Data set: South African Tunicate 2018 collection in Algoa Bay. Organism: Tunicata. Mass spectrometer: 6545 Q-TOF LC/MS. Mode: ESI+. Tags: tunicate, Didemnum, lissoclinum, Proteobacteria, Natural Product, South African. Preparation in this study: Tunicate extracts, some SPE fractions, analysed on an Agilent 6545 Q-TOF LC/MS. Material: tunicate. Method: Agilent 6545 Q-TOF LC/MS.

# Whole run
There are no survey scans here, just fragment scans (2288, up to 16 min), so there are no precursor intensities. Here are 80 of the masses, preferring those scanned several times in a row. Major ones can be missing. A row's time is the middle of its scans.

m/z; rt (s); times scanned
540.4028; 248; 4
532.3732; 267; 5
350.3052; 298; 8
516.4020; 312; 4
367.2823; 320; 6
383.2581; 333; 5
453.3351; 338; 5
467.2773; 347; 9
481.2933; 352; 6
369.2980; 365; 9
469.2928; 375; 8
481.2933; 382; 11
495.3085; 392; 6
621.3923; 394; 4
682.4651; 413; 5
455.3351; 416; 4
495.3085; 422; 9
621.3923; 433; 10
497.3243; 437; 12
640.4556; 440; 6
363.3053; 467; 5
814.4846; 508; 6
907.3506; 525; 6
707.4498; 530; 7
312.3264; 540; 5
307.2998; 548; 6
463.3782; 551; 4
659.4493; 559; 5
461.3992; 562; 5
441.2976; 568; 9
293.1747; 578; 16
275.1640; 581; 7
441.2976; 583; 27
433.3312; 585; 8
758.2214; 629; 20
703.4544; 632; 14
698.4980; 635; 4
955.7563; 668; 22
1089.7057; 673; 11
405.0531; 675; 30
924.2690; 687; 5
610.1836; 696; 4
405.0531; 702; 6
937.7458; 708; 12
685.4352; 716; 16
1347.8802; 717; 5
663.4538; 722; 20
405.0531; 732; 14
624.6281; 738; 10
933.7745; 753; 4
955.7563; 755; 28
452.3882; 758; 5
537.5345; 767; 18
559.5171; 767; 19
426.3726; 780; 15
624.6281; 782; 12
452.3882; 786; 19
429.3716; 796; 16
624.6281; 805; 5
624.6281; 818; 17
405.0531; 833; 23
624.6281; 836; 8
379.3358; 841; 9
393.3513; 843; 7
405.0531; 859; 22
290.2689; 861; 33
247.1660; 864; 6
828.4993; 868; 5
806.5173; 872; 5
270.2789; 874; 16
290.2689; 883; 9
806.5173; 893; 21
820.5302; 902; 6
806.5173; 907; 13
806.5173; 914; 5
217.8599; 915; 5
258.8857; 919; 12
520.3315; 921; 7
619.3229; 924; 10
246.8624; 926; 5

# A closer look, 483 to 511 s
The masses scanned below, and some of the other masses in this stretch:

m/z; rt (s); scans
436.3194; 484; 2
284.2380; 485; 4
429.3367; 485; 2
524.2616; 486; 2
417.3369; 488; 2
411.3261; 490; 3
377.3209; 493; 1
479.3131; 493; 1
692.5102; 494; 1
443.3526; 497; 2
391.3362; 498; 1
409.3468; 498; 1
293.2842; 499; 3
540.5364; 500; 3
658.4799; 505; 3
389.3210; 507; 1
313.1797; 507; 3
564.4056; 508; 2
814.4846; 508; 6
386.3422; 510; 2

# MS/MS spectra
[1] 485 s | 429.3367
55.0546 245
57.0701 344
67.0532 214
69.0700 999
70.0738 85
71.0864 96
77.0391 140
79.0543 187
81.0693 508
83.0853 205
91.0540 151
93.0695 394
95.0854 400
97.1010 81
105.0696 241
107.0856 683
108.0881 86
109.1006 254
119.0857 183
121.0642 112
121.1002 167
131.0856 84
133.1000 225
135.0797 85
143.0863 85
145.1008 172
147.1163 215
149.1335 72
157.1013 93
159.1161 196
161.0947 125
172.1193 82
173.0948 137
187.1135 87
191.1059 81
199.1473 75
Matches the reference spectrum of Ergosterol peroxide. Formula C28H44O3, ion [M+H]+, structure CC(C)C(C)C=CC(C)C1CCC2C1(C)CCC1C23C=CC2(CC(O)CCC12C)OO3.
Annotated peaks: 55.0546: C4H7+; 57.0701: C4H9+; 67.0532: C5H7+; 69.0700: C5H9+; 71.0864: C5H11+ from *C(C)C(C)C; 79.0543: C6H7+; 81.0693: C6H9+; 83.0853: C6H11+; 91.0540: C7H7+; 93.0695: C7H9+; 95.0854: C7H11+; 97.1010: C7H13+ from *C=CC(C)C(C)C; 105.0696: C8H9+; 107.0856: C8H11+; 109.1006: C8H13+; 119.0857: C9H11+; 121.0642: C8H9O+; 121.1002: C9H13+; 131.0856: C10H11+; 135.0797: C9H11O+; 143.0863: C11H11+; 145.1008: C11H13+; 147.1163: C11H15+; 157.1013: C12H13+; 159.1161: C12H15+; 191.1059: C12H15O2+

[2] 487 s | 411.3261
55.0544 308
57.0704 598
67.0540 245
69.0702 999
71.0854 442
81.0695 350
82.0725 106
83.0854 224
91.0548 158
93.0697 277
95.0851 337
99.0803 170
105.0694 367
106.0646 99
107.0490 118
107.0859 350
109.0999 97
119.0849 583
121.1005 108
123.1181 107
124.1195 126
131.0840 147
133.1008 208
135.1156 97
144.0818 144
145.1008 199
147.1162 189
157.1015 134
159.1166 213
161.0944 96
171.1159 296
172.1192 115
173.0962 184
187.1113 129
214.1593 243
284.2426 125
Appears at about the same time as scan 1, and together they fit one molecule, C28H44O3, as [M+H]+ there and [M+H-H2O]+ here. The ion is then C28H43O2+.
Annotated peaks: 55.0544: C4H7+; 57.0704: C4H9+; 67.0540: C5H7+; 69.0702: C5H9+; 71.0854: C5H11+; 81.0695: C6H9+; 83.0854: C6H11+; 91.0548: C7H7+; 93.0697: C7H9+; 95.0851: C7H11+; 99.0803: C6H11O+; 105.0694: C8H9+; 107.0490: C7H7O+; 107.0859: C8H11+; 119.0849: C9H11+; 121.1005: C9H13+; 133.1008: C10H13+; 145.1008: C11H13+; 147.1162: C11H15+; 157.1015: C12H13+; 159.1166: C12H15+; 171.1159: C13H15+; 173.0962: C12H13O+; 187.1113: C13H15O+
Possible structures for C28H42O2 [M+H]+ (probability): CC(C)C(C)C=CC(C)C1CCC2C3=CC(=O)C4(O)CC=CCC4(C)C3CCC21C: 0.11; cyathisterone, CC(C)C(C)C=CC(C)C1CCC2C3=CC(=O)C4CC(=O)CCC4(C)C3CCC21C: 0.07; not listed: 0.82

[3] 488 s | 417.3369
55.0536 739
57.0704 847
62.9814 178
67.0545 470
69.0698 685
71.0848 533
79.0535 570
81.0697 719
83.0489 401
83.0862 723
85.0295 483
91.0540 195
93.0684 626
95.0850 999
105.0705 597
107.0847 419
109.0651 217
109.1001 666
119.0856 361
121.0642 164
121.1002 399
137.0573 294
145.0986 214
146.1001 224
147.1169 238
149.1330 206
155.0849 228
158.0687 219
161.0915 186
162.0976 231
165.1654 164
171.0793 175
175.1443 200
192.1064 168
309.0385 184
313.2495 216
Ion formula C27H45O3+; adduct and structure open. (p = 0.98).
Annotated peaks: 55.0536: C4H7+; 57.0704: C4H9+; 67.0545: C5H7+; 69.0698: C5H9+; 71.0848: C5H11+; 79.0535: C6H7+; 81.0697: C6H9+; 83.0489: C5H7O+; 83.0862: C6H11+; 91.0540: C7H7+; 95.0850: C7H11+; 105.0705: C8H9+; 107.0847: C8H11+; 109.0651: C7H9O+; 119.0856: C9H11+; 121.0642: C8H9O+; 121.1002: C9H13+; 147.1169: C11H15+; 149.1330: C11H17+; 155.0849: C12H11+
Possible structures for C27H44O3 [M+H]+ (probability): CC(C)CCCC(C)C1CCC2C3C(=O)C=C4CC(O)CC(O)C4(C)C3CCC12C: 0.04; C=C1CCC(O)C(O)C1=CC=C1CCCC2(C)C1CCC2C(C)CCCC(C)(C)O: 0.04; Secalciferol, C=C1CCC(O)CC1=CC=C1CCCC2(C)C1CCC2C(C)CCC(O)C(C)(C)O: 0.03; not listed: 0.89

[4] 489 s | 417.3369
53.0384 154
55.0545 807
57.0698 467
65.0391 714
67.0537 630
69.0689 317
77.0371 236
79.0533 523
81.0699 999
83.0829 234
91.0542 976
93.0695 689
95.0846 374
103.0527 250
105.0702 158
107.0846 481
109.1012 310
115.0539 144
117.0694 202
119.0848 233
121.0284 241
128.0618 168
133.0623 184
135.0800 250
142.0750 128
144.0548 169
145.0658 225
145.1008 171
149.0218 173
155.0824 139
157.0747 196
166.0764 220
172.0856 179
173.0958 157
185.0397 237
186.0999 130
Ion formula C27H45O3+; adduct and structure open. (p = 0.98).
Annotated peaks: 53.0384: C4H5+; 55.0545: C4H7+; 57.0698: C4H9+; 65.0391: C5H5+; 67.0537: C5H7+; 69.0689: C5H9+; 79.0533: C6H7+; 81.0699: C6H9+; 91.0542: C7H7+; 93.0695: C7H9+; 95.0846: C7H11+; 105.0702: C8H9+; 107.0846: C8H11+; 109.1012: C8H13+; 115.0539: C9H7+; 117.0694: C9H9+; 119.0848: C9H11+; 121.0284: C7H5O2+; 128.0618: C10H8+•; 135.0800: C9H11O+; 145.1008: C11H13+; 173.0958: C12H13O+
Possible structures for C27H44O3 [M+H]+ (probability): Secalciferol, C=C1CCC(O)CC1=CC=C1CCCC2(C)C1CCC2C(C)CCC(O)C(C)(C)O: 0.31; 5,6-24(S),25-Diepoxycholesterol, CC(CCC1OC1(C)C)C1CCC2C3CC4OC45CC(O)CCC5(C)C3CCC12C: 0.06; not listed: 0.63

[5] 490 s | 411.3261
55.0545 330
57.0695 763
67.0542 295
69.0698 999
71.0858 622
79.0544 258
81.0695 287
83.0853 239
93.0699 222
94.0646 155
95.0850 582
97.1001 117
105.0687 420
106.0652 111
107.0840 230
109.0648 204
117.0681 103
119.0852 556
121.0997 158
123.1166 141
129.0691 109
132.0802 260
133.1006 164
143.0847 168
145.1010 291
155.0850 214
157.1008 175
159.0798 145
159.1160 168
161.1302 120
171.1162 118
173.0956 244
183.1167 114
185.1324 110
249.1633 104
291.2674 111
Appears at about the same time as scan 1, and together they fit one molecule, C28H44O3, as [M+H]+ there and [M+H-H2O]+ here. The ion is then C28H43O2+.
Annotated peaks: 55.0545: C4H7+; 57.0695: C4H9+; 67.0542: C5H7+; 69.0698: C5H9+; 71.0858: C5H11+; 79.0544: C6H7+; 81.0695: C6H9+; 83.0853: C6H11+; 93.0699: C7H9+; 95.0850: C7H11+; 109.0648: C7H9O+; 119.0852: C9H11+; 123.1166: C9H15+; 129.0691: C10H9+; 133.1006: C10H13+; 143.0847: C11H11+; 145.1010: C11H13+; 155.0850: C12H11+; 157.1008: C12H13+; 159.0798: C11H11O+; 159.1160: C12H15+; 171.1162: C13H15+; 173.0956: C12H13O+; 183.1167: C14H15+; 185.1324: C14H17+; 291.2674: C20H35O+

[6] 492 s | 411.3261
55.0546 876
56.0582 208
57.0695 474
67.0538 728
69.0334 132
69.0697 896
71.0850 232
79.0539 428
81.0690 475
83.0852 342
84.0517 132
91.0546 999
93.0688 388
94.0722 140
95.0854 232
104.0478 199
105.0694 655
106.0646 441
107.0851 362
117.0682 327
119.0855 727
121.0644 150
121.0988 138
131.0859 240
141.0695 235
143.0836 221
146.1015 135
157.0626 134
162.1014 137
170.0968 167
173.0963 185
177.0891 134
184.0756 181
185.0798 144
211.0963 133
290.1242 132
Elutes with scan 1, and the two masses fit one molecule, C28H44O3, as [M+H]+ there and [M+H-H2O]+ here. So this ion is probably C28H43O2+.
Annotated peaks: 55.0546: C4H7+; 57.0695: C4H9+; 67.0538: C5H7+; 69.0334: C4H5O+; 69.0697: C5H9+; 71.0850: C5H11+; 79.0539: C6H7+; 81.0690: C6H9+; 83.0852: C6H11+; 91.0546: C7H7+; 95.0854: C7H11+; 105.0694: C8H9+; 107.0851: C8H11+; 119.0855: C9H11+; 121.0644: C8H9O+; 131.0859: C10H11+; 141.0695: C11H9+; 173.0963: C12H13O+

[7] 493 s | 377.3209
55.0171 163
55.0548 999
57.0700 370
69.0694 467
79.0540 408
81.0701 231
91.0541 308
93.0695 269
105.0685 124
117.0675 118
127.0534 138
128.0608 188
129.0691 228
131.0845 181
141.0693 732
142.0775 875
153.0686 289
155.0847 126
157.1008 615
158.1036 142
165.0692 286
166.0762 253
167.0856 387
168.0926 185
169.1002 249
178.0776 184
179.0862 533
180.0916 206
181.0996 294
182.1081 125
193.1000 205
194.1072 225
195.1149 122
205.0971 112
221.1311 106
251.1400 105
Best ion formula, uncertain: C28H41+. A better scan would help confirm this. (p = 0.88).
Annotated peaks: 55.0548: C4H7+; 57.0700: C4H9+; 69.0694: C5H9+; 79.0540: C6H7+; 81.0701: C6H9+; 91.0541: C7H7+; 93.0695: C7H9+; 127.0534: C10H7+; 129.0691: C10H9+; 131.0845: C10H11+; 141.0693: C11H9+; 142.0775: C11H10+•; 155.0847: C12H11+; 157.1008: C12H13+; 165.0692: C13H9+; 167.0856: C13H11+; 168.0926: C13H12+•; 169.1002: C13H13+; 179.0862: C14H11+; 182.1081: C14H14+•; 193.1000: C15H13+; 221.1311: C17H17+

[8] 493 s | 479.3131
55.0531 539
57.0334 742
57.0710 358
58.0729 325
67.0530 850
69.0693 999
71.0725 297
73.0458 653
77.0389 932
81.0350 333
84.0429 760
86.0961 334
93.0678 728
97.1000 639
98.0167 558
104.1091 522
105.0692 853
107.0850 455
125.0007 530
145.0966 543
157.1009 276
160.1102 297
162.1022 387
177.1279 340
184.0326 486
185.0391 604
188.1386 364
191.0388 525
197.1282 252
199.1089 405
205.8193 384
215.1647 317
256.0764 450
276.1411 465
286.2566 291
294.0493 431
Low-mass fragments fit 162.1022 C9H12N3+, 157.1009 C12H13+, 145.0966 C6H13N2O2+, 107.0850 C8H11+, 105.0692 C8H9+, 86.0961 C5H12N+, 77.0389 C6H5+, 69.0693 C5H9+, 57.0334 C3H5O+. Commonly read as 86.0961 (leucine or isoleucine immonium), though other structures fit. No formula scored well. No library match.

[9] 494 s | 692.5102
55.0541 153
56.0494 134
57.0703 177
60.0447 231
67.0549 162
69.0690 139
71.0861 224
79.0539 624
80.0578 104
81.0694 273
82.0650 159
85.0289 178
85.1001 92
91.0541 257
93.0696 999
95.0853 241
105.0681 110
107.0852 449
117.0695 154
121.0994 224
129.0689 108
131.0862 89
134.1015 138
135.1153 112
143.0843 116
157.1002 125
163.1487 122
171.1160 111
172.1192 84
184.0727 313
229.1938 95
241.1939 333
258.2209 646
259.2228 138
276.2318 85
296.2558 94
Tentative formulas, best first: C40H70NO8+, score 0.86. Top candidate: [M+H]+ of C40H69NO8. Under C40H70NO8+: assigned product ions: 276.2318 C18H30NO+, 258.2209 C18H28N+, 241.1939 C18H25+, 229.1938 C17H25+, 171.1160 C13H15+, 163.1487 C12H19+, 157.1002 C12H13+, 131.0862 C10H11+, 129.0689 C10H9+, 117.0695 C9H9+, 107.0852 C8H11+, 95.0853 C7H11+, 93.0696 C7H9+, 91.0541 C7H7+, 85.1001 C6H13+, 85.0289 C4H5O2+, 82.0650 C5H8N+, 81.0694 C6H9+, 79.0539 C6H7+, 71.0861 C5H11+, 69.0690 C5H9+, 67.0549 C5H7+, 60.0447 C2H6NO+, 57.0703 C4H9+, 56.0494 C3H6N+, 55.0541 C4H7+. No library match.

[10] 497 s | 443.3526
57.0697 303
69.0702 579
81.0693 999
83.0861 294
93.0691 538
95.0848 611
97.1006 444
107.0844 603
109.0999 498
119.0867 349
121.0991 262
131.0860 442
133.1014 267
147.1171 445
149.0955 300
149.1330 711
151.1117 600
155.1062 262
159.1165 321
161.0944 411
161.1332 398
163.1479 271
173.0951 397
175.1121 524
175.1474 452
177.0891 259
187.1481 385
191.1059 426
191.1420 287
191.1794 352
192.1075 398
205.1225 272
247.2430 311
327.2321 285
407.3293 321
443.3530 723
Likely formula C29H46O3 ([M+H]+, ion C29H47O3+). (p = 0.83).
Annotated peaks: 57.0697: C4H9+; 69.0702: C5H9+; 81.0693: C6H9+; 83.0861: C6H11+; 93.0691: C7H9+; 95.0848: C7H11+; 97.1006: C7H13+; 131.0860: C10H11+; 133.1014: C10H13+; 147.1171: C11H15+; 149.0955: C10H13O+; 149.1330: C11H17+; 151.1117: C10H15O+; 155.1062: C9H15O2+; 159.1165: C12H15+; 161.1332: C12H17+; 163.1479: C12H19+; 173.0951: C12H13O+; 175.1121: C12H15O+; 175.1474: C13H19+; 187.1481: C14H19+; 191.1059: C12H15O2+; 191.1420: C13H19O+; 191.1794: C14H23+; 205.1225: C13H17O2+; 247.2430: C18H31+; 327.2321: C22H31O2+; 407.3293: C29H43O+ (loss of 2 H2O); 443.3530: precursor

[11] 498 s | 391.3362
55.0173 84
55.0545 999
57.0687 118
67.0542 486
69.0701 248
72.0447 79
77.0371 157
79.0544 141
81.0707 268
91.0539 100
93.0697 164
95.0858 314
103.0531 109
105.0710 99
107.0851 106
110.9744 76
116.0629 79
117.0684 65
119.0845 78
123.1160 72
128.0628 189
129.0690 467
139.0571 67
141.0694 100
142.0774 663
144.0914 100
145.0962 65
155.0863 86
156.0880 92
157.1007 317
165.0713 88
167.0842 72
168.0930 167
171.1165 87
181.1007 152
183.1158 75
Tentative formulas, best first: C29H43+, score 0.83. Under C29H43+: assigned product ions: 183.1158 C14H15+, 181.1007 C14H13+, 171.1165 C13H15+, 157.1007 C12H13+, 155.0863 C12H11+, 141.0694 C11H9+, 129.0690 C10H9+, 123.1160 C9H15+, 119.0845 C9H11+, 107.0851 C8H11+, 95.0858 C7H11+, 93.0697 C7H9+, 91.0539 C7H7+, 81.0707 C6H9+, 79.0544 C6H7+, 69.0701 C5H9+, 67.0542 C5H7+, 55.0545 C4H7+. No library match.

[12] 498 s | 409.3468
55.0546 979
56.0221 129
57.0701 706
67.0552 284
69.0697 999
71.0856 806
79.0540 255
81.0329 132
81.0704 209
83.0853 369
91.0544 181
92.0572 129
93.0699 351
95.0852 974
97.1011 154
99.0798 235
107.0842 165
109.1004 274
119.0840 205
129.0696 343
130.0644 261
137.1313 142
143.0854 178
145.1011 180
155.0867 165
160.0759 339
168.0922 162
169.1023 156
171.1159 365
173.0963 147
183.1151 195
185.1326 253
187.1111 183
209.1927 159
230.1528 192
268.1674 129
Low-mass fragments fit 171.1159 C13H15+, 145.1011 C11H13+, 143.0854 C11H11+, 130.0644 C9H8N+, 129.0696 C10H9+, 109.1004 C8H13+, 97.1011 C7H13+, 95.0852 C7H11+, 93.0699 C7H9+, 91.0544 C7H7+, 83.0853 C6H11+, 81.0704 C6H9+, 79.0540 C6H7+, 71.0856 C5H11+, 69.0697 C5H9+, 57.0701 C4H9+, 55.0546 C4H7+. Commonly read as 130.0644 (indole methylene), 91.0544 (benzyl or tropylium), though other structures fit. No formula scored well. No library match.

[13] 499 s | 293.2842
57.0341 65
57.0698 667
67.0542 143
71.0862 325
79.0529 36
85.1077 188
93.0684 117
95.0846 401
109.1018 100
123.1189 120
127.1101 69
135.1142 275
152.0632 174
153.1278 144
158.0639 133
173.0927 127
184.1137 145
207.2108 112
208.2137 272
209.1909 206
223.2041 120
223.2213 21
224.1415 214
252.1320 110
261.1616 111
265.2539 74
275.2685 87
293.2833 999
Ion formula C20H37O+; adduct and structure open.

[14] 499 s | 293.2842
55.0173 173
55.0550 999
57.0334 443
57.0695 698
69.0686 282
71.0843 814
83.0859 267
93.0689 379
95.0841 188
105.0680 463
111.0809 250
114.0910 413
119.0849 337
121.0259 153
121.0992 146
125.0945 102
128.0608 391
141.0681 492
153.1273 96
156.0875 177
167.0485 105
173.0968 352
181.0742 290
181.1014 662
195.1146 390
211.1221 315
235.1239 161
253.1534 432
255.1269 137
Best ion formula, uncertain: C20H37O+.

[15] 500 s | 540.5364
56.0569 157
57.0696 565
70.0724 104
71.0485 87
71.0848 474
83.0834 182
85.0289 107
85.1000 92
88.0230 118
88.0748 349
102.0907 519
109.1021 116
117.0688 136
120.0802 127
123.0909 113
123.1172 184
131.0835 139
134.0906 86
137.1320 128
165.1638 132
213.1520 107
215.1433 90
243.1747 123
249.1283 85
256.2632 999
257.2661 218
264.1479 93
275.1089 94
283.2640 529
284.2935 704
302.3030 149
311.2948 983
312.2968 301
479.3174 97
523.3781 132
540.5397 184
Best ion formula, uncertain: C34H70NO3+. (p = 0.57).
Annotated peaks: 57.0696: C4H9+; 71.0485: C4H7O+; 71.0848: C5H11+; 85.0289: C4H5O2+; 88.0748: C4H10NO+; 102.0907: C5H12NO+; 120.0802: C8H10N+; 123.1172: C9H15+; 137.1320: C10H17+; 165.1638: C12H21+; 256.2632: C16H34NO+; 283.2640: C18H35O2+; 284.2935: C18H38NO+; 311.2948: C20H39O2+; 540.5397: precursor

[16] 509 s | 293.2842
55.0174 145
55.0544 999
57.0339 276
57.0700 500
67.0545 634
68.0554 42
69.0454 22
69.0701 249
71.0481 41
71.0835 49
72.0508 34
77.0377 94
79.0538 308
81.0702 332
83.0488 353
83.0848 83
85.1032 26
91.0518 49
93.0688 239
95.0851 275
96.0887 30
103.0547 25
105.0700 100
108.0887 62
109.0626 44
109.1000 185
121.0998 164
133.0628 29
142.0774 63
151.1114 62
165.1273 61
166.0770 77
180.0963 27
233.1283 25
Likely formula C20H36O ([M+H]+, ion C20H37O+). (p = 0.73).
Annotated peaks: 55.0174: C3H3O+; 55.0544: C4H7+; 57.0339: C3H5O+; 57.0700: C4H9+; 67.0545: C5H7+; 69.0701: C5H9+; 71.0481: C4H7O+; 77.0377: C6H5+; 79.0538: C6H7+; 81.0702: C6H9+; 83.0488: C5H7O+; 83.0848: C6H11+; 95.0851: C7H11+; 105.0700: C8H9+; 151.1114: C10H15O+; 165.1273: C11H17O+

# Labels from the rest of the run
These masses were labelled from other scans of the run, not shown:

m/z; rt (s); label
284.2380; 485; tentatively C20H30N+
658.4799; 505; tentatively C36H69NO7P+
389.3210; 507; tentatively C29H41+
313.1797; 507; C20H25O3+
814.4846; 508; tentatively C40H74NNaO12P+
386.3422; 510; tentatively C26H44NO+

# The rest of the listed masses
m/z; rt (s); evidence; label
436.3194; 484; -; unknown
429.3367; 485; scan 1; putatively Ergosterol peroxide, C28H44O3 [M+H]+
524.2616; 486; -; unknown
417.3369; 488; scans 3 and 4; C27H45O3+
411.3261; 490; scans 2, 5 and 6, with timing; probably [M+H-H2O]+ of the molecule that gives 429.3367 (putatively Ergosterol peroxide)
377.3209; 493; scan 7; tentatively C28H41+
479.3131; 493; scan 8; unknown
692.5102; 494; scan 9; unknown
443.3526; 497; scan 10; probably C29H46O3 [M+H]+
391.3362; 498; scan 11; unknown
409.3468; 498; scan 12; unknown
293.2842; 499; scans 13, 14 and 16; probably C20H36O [M+H]+
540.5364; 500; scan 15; tentatively C34H70NO3+
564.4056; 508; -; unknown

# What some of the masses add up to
- At 485 s, 2 masses probably come from one molecule, putatively Ergosterol peroxide (C28H44O3): 429.3367 [M+H]+ and 411.3261 [M+H-H2O]+.